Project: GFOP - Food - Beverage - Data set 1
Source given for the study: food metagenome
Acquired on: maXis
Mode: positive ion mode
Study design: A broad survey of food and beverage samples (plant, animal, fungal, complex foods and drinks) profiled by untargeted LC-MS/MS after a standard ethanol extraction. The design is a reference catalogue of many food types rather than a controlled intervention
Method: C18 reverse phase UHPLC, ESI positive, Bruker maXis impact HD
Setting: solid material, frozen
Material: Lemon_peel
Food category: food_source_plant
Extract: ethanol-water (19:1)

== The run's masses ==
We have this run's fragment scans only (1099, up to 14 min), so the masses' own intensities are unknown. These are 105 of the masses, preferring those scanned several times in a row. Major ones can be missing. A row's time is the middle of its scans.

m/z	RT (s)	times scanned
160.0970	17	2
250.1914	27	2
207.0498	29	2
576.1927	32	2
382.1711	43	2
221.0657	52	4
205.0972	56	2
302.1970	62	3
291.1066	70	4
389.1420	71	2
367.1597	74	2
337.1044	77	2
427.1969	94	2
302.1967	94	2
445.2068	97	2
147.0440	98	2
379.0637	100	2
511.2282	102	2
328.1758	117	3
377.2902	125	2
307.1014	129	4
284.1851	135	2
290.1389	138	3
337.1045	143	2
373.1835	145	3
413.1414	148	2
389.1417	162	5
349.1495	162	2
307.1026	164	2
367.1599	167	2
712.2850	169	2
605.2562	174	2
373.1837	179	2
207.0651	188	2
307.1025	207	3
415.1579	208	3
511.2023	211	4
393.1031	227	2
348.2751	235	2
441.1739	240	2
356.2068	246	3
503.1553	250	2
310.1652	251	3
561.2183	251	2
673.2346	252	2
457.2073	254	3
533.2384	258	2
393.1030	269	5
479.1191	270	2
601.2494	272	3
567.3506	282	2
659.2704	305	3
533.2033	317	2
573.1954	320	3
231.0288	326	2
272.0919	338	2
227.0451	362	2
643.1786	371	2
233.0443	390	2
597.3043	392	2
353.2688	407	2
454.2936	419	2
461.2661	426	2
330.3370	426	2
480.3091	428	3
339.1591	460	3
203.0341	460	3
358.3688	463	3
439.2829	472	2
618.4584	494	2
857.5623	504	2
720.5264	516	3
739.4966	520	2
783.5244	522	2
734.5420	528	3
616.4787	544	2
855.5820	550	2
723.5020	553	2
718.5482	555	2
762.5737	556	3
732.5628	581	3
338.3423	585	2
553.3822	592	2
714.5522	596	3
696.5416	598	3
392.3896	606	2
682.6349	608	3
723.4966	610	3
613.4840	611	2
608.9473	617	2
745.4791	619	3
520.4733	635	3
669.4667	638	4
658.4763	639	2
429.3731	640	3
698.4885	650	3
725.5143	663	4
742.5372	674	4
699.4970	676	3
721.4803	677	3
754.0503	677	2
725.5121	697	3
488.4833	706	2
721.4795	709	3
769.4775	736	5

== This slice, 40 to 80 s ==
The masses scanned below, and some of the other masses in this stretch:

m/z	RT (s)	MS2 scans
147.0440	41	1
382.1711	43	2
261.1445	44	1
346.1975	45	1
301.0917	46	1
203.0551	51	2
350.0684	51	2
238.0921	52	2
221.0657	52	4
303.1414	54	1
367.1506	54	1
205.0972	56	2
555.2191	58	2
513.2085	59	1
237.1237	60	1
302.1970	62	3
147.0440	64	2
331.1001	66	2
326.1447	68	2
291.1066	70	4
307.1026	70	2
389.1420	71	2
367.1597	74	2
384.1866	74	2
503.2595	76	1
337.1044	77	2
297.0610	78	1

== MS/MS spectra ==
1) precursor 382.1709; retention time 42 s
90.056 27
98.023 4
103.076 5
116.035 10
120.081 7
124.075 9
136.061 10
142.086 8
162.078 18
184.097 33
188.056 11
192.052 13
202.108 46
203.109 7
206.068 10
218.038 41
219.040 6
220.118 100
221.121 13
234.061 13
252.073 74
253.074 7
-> Tentatively CC(C)(COC1OC(CO)C(O)C(O)C1O)C(O)C(=O)NCCC(=O)O or a related isomer (C15H27NO10, [M+H]+). Estimated probability 0.53.
Ranked candidates for C15H27NO10 [M+H]+:
- CC(C)(COC1OC(CO)C(O)C(O)C1O)C(O)C(=O)NCCC(=O)O, p=0.23
- something else, p=0.77
Assigned peaks:
- m/z 234.061 C8H12NO7+
- m/z 220.118 C9H18NO5+
- m/z 202.108 C9H16NO4+
- m/z 188.056 C7H10NO5+
- m/z 184.097 C9H14NO3+
- m/z 142.086 C7H12NO2+
- m/z 136.061 C4H10NO4+
- m/z 120.081 C8H10N+
- m/z 116.035 C4H6NO3+
- m/z 103.076 C5H11O2+
- m/z 98.023 C4H4NO2+
- m/z 90.056 C3H8NO2+

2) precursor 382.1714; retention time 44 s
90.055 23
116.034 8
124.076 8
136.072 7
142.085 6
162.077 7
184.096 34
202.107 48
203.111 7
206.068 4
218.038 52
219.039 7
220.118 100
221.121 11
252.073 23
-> Tentatively CC(C)(COC1OC(CO)C(O)C(O)C1O)C(O)C(=O)NCCC(=O)O or a related isomer (C15H27NO10, [M+H]+). Estimated probability 0.63. Likely class: Fatty Acyls. This scan alone may not settle the call.
Ranked candidates for C15H27NO10 [M+H]+:
- CC(C)(COC1OC(CO)C(O)C(O)C1O)C(O)C(=O)NCCC(=O)O, p=0.21
- something else, p=0.79
Assigned peaks:
- m/z 220.118 C9H18NO5+
- m/z 202.107 C9H16NO4+
- m/z 162.077 C6H12NO4+
- m/z 142.085 C7H12NO2+
- m/z 124.076 C7H10NO+
- m/z 116.034 C4H6NO3+
- m/z 90.055 C3H8NO2+

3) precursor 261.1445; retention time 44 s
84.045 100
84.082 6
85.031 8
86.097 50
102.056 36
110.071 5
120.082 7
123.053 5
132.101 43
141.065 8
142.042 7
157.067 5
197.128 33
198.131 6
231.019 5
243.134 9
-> Likely gamma-Glutamylleucine, CC(C)CC(NC(=O)CCC(N)C(=O)O)C(=O)O or a close isomer (C11H20N2O5, [M+H]+). Estimated probability 0.85. Likely class: Carboxylic acids and derivatives. This scan alone may not settle the call.
Ranked candidates for C11H20N2O5 [M+H]+:
- gamma-Glutamylleucine, CC(C)CC(NC(=O)CCC(N)C(=O)O)C(=O)O, p=0.43
- gamma-Glu-Ile, CCC(C)C(NC(=O)CCC(N)C(=O)O)C(=O)O, p=0.04
- CC(C)CC(NC(CCC(N)=O)C(=O)O)C(=O)O, p=0.03
- Glu-Leu, CC(C)CC(NC(=O)C(N)CCC(=O)O)C(=O)O, p=0.03
- something else, p=0.47
Assigned peaks:
- m/z 243.134 C11H19N2O4+ (H2O lost)
- m/z 197.128 C10H17N2O2+ (CH2O2 + H2O lost)
- m/z 141.065 C6H9N2O2+
- m/z 132.101 C6H14NO2+
- m/z 102.056 C4H8NO2+
- m/z 86.097 C5H12N+
- m/z 84.045 C4H6NO+

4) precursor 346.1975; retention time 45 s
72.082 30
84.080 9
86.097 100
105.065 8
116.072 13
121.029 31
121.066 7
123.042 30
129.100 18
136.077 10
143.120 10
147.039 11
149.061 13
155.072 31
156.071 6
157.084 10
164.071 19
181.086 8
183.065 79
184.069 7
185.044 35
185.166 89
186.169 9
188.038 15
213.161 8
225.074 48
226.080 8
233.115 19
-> Ion formula probably C15H28N3O6+. Estimated probability 0.56.
Ranked candidates for C15H27N3O6 [M+H]+:
- Ile-Val-Asp, CCC(C)C(N)C(=O)NC(C(=O)NC(CC(=O)O)C(=O)O)C(C)C, p=0.10
- Leu-Val-Asp, CC(C)CC(N)C(=O)NC(C(=O)NC(CC(=O)O)C(=O)O)C(C)C, p=0.09
- Val-Ile-Asp, CCC(C)C(NC(=O)C(N)C(C)C)C(=O)NC(CC(=O)O)C(=O)O, p=0.05
- Leu-Asp-Val, CC(C)CC(N)C(=O)NC(CC(=O)O)C(=O)NC(C(=O)O)C(C)C, p=0.04
- Val-Leu-Asp, CC(C)CC(NC(=O)C(N)C(C)C)C(=O)NC(CC(=O)O)C(=O)O, p=0.04
- something else, p=0.68
Assigned peaks:
- m/z 213.161 C11H21N2O2+
- m/z 185.166 C10H21N2O+
- m/z 183.065 C9H11O4+
- m/z 181.086 C10H13O3+
- m/z 164.071 C9H10NO2+
- m/z 123.042 C5H5N3O+•
- m/z 121.066 C8H9O+
- m/z 121.029 C7H5O2+
- m/z 86.097 C5H12N+

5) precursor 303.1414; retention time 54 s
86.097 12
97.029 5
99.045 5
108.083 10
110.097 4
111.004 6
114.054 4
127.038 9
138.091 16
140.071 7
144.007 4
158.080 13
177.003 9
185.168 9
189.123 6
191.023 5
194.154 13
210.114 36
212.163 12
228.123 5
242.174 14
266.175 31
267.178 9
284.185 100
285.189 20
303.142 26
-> By mass alone: 138.091 C8H12NO+, 86.097 C5H12N+.

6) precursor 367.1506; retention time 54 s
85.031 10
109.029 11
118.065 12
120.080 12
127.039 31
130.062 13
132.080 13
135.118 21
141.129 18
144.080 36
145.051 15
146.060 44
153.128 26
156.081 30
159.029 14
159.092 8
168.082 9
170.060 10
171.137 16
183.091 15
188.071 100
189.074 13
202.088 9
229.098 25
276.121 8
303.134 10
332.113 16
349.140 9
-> [M+H]+ of C17H22N2O7; best candidate, uncertain: 1-beta-D-Glucopyranosyl-L-tryptophan, NC(Cc1cn(C2OC(CO)C(O)C(O)C2O)c2ccccc12)C(=O)O. Estimated probability 0.66. Likely class: Nucleoside and nucleotide analogues.
Ranked candidates for C17H22N2O7 [M+H]+:
- 1-beta-D-Glucopyranosyl-L-tryptophan, NC(Cc1cn(C2OC(CO)C(O)C(O)C2O)c2ccccc12)C(=O)O, p=0.66
- Tryptophan 2-C-mannoside, NC(Cc1c(C2OC(CO)C(O)C(O)C2O)[nH]c2ccccc12)C(=O)O, p=0.09
- something else, p=0.25
Assigned peaks:
- m/z 349.140 C17H21N2O6+ (H2O lost)
- m/z 332.113 C17H18NO6+ (H2O + NH3 lost)
- m/z 303.134 C16H19N2O4+ (CH2O2 + H2O lost)
- m/z 229.098 C13H13N2O2+
- m/z 188.071 C11H10NO2+
- m/z 183.091 C12H11N2+
- m/z 170.060 C11H8NO+
- m/z 168.082 C12H10N+
- m/z 159.092 C10H11N2+
- m/z 159.029 C6H7O5+
- m/z 156.081 C11H10N+
- m/z 153.128 C10H17O+
- m/z 146.060 C9H8NO+
- m/z 145.051 C6H9O4+
- m/z 135.118 C10H15+
- m/z 127.039 C6H7O3+
- m/z 120.080 C8H10N+
- m/z 118.065 C8H8N+
- m/z 109.029 C6H5O2+

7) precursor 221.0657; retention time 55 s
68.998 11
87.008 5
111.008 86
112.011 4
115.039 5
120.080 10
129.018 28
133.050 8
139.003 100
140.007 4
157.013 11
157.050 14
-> Tentative formulas, best first: C8H13O7+ 0.84. The first would be C8H12O7 as [M+H]+. Under C8H13O7+: fragment formulas: 157.050 C7H9O4+, 157.013 C6H5O5+, 133.050 C5H9O4+, 129.018 C5H5O4+, 115.039 C5H7O3+, 111.008 C5H3O3+, 87.008 C3H3O3+. Mass differences fit CH2O2 + H2O to 157.050.

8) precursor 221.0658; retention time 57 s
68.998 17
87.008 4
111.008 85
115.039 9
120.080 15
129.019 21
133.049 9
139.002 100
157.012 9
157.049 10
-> Tentative formulas, best first: C8H13O7+ 0.78. The first would be C8H12O7 as [M+H]+. Under C8H13O7+: peaks explained: 157.012 C6H5O5+, 129.019 C5H5O4+, 115.039 C5H7O3+, 111.008 C5H3O3+, 87.008 C3H3O3+, 68.998 C3HO2+. Mass differences fit CH2O2 + H2O to 157.049.

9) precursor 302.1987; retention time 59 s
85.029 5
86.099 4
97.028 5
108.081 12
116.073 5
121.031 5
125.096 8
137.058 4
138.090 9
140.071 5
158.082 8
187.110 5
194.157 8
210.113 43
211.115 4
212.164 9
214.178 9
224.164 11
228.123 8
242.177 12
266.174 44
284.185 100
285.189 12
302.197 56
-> Mass differences fit C2H4O2 to 242.177. By mass alone: 140.071 C7H10NO2+, 125.096 C8H13O+, 108.081 C7H10N+.

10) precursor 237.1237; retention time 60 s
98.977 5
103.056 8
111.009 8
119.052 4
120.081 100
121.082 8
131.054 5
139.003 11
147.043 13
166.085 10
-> Ion C12H17N2O3+, likely [M+H]+ of C12H16N2O3; structure open. This scan alone may not settle the call. Estimated probability 0.92.
Ranked candidates for C12H16N2O3 [M+H]+:
- 2-(ethylcarbamoylamino)-3-phenylpropanoic acid, CCNC(=O)NC(Cc1ccccc1)C(=O)O, p=0.13
- Ala-phe, CC(N)C(=O)NC(Cc1ccccc1)C(=O)O, p=0.10
- beta-Ala-Phe, NCCC(=O)NC(Cc1ccccc1)C(=O)O, p=0.04
- something else, p=0.73
Assigned peaks:
- m/z 120.081 C8H10N+

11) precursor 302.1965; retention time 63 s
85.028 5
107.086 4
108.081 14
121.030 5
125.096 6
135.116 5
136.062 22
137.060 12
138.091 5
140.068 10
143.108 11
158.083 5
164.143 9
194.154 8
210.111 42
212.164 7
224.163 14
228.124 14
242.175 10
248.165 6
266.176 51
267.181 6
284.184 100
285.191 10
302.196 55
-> Ion formula probably C15H28NO5+. This scan alone may not settle the call.

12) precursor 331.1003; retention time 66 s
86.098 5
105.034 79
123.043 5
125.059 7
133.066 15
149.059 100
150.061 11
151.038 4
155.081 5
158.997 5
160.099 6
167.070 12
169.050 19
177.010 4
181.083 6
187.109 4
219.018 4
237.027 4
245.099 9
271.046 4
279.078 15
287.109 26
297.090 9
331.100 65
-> Ion C12H20NaO9+, likely [M+Na]+ of C12H20O9; structure open. This scan alone may not settle the call. Estimated probability 0.89.
Ranked candidates for C12H20O9 [M+Na]+:
- CC(C)OC1OC(COC(=O)CC(=O)O)C(O)C(O)C1O (in silico), p=0.12
- CCCOC1OC(COC(=O)CC(=O)O)C(O)C(O)C1O (in silico), p=0.05
- something else, p=0.83
Assigned peaks:
- m/z 331.100 precursor
- m/z 287.109 C11H20NaO7+ (CO2 lost)
- m/z 245.099 C9H18NaO6+ (C3H2O3 lost)
- m/z 181.083 C8H14NaO3+
- m/z 169.050 C8H9O4+
- m/z 167.070 C9H11O3+
- m/z 149.059 C9H9O2+
- m/z 133.066 C9H9O+
- m/z 125.059 C7H9O2+
- m/z 105.034 C7H5O+

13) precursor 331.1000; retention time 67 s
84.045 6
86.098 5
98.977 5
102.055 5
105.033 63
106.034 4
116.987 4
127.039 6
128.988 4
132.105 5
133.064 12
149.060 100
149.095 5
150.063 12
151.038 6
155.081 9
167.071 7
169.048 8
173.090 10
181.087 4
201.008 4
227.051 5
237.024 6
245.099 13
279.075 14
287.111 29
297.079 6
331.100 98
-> Ion C12H20NaO9+, likely [M+Na]+ of C12H20O9; structure open. This scan alone may not settle the call. Estimated probability 0.89.
Ranked candidates for C12H20O9 [M+Na]+:
- CC(C)OC1OC(COC(=O)CC(=O)O)C(O)C(O)C1O (in silico), p=0.12
- CCCOC1OC(COC(=O)CC(=O)O)C(O)C(O)C1O (in silico), p=0.05
- something else, p=0.83
Assigned peaks:
- m/z 331.100 precursor
- m/z 287.111 C11H20NaO7+ (CO2 lost)
- m/z 245.099 C9H18NaO6+ (C3H2O3 lost)
- m/z 237.024 C7H9O9+ (C5H11Na lost)
- m/z 181.087 C10H13O3+
- m/z 169.048 C6H10NaO4+
- m/z 167.071 C9H11O3+
- m/z 151.038 C6H8NaO3+
- m/z 149.060 C9H9O2+
- m/z 133.064 C9H9O+
- m/z 127.039 C6H7O3+
- m/z 105.033 C7H5O+

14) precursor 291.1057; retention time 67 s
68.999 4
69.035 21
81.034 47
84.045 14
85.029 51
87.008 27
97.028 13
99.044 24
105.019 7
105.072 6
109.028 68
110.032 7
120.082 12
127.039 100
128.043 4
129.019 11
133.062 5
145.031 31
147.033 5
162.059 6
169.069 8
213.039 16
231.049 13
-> By mass alone: 127.039 C6H7O3+, 109.028 C6H5O2+, 99.044 C5H7O2+, 87.008 C3H3O3+, 85.029 C4H5O2+.

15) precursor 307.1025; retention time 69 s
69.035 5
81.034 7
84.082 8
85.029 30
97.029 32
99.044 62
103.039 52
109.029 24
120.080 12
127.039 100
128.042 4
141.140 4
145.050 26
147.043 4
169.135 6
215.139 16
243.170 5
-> Tentative formulas, best first: C12H19O9+ 0.89. The first would be C12H18O9 as [M+H]+. Under C12H19O9+: assigned product ions: 147.043 C9H7O2+, 145.050 C6H9O4+, 127.039 C6H7O3+, 109.029 C6H5O2+, 103.039 C4H7O3+, 99.044 C5H7O2+, 97.029 C5H5O2+, 85.029 C4H5O2+, 81.034 C5H5O+. Mass differences fit C6H10O5 to 145.050, C6H12O6 to 127.039.

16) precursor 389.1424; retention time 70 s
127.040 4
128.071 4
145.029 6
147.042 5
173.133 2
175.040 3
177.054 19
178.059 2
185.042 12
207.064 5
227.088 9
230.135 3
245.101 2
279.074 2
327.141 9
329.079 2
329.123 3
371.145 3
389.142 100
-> Ion C15H26NaO10+, likely [M+Na]+ of C15H26O10; structure open. Estimated probability 0.82.
Assigned peaks:
- m/z 389.142 precursor
- m/z 329.123 C15H21O8+
- m/z 327.141 C14H24NaO7+ (CH2O3 lost)
- m/z 245.101 C9H18NaO6+
- m/z 227.088 C9H16NaO5+
- m/z 185.042 C6H10NaO5+
- m/z 177.054 C10H9O3+
- m/z 175.040 C10H7O3+
- m/z 173.133 C13H17+
- m/z 147.042 C7H8NaO2+
- m/z 145.029 C9H5O2+
- m/z 127.040 C6H7O3+

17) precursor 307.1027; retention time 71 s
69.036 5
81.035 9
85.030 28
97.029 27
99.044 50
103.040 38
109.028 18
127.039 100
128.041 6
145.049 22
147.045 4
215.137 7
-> Ion formula C12H19O9+; adduct and structure open. Estimated probability 1.00.
Assigned peaks:
- m/z 147.045 C9H7O2+
- m/z 145.049 C6H9O4+
- m/z 127.039 C6H7O3+
- m/z 109.028 C6H5O2+
- m/z 103.040 C4H7O3+
- m/z 99.044 C5H7O2+
- m/z 97.029 C5H5O2+

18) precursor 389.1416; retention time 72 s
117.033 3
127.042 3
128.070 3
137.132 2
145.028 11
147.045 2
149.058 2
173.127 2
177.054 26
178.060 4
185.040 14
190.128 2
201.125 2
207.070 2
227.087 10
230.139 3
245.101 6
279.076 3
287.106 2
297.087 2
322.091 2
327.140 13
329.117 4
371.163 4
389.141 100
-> Ion formula C15H26NaO10+; adduct and structure open. This scan alone may not settle the call.

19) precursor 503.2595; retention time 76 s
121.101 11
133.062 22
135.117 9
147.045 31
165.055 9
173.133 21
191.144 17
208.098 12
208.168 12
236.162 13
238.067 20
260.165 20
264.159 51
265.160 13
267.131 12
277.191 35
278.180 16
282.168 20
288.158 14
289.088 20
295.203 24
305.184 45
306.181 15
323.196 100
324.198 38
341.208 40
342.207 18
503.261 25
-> Mass differences fit C6H12O6 to 323.196. By mass alone: 173.133 C13H17+, 135.117 C10H15+, 121.101 C9H13+.

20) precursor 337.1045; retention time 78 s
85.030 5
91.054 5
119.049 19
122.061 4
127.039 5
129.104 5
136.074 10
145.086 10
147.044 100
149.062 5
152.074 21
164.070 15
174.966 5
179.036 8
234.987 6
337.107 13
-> By mass alone: 145.086 C7H13O3+, 127.039 C6H7O3+.

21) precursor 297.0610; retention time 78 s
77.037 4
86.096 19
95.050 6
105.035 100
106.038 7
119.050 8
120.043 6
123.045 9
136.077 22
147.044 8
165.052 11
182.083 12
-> Tentative formulas, best first: C10H13F3N2O3P+ 0.31. By mass alone: 86.096 C5H12N+.

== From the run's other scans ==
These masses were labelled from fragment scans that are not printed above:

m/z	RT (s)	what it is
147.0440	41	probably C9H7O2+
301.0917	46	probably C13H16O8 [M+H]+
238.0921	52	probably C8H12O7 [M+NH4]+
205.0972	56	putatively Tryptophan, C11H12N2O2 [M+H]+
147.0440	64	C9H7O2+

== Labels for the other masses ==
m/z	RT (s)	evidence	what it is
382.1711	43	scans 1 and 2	tentatively CC(C)(COC1OC(CO)C(O)C(O)C1O)C(O)C(=O)NCCC(=O)O or an isomer, C15H27NO10 [M+H]+
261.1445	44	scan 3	likely gamma-Glutamylleucine or an isomer, C11H20N2O5 [M+H]+
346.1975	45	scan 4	tentatively C15H28N3O6+
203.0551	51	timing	probably [M+H-H2O]+ of the molecule that gives 238.0921 (C8H12O7)
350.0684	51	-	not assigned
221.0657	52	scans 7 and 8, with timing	probably [M+H]+ of the molecule that gives 238.0921 (C8H12O7)
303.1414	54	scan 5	not assigned
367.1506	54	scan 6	tentatively 1-beta-D-Glucopyranosyl-L-tryptophan, C17H22N2O7 [M+H]+
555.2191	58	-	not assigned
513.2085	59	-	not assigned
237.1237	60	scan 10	probably C12H16N2O3 [M+H]+
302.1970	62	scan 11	tentatively C15H28NO5+
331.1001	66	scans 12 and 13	probably C12H20O9 [M+Na]+
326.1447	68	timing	probably [M+NH4]+ of the molecule that gives 331.1001 (C12H20O9)
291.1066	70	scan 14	not assigned
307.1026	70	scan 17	C12H19O9+
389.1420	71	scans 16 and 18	probably C15H26O10 [M+Na]+
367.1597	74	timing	probably [M+H]+ of the molecule that gives 389.1420 (C15H26O10)
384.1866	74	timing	probably [M+NH4]+ of the molecule that gives 389.1420 (C15H26O10)
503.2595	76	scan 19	not assigned
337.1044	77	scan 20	not assigned
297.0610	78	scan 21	not assigned

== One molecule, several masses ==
- At 52 s, 3 masses probably come from one molecule, C8H12O7: 238.0921 [M+NH4]+, 221.0657 [M+H]+ and 203.0551 [M+H-H2O]+.
- At 66 s, 2 masses probably come from one molecule, C12H20O9: 331.1001 [M+Na]+ and 326.1447 [M+NH4]+.
- At 71 s, 3 masses probably come from one molecule, C15H26O10: 389.1420 [M+Na]+, 367.1597 [M+H]+ and 384.1866 [M+NH4]+.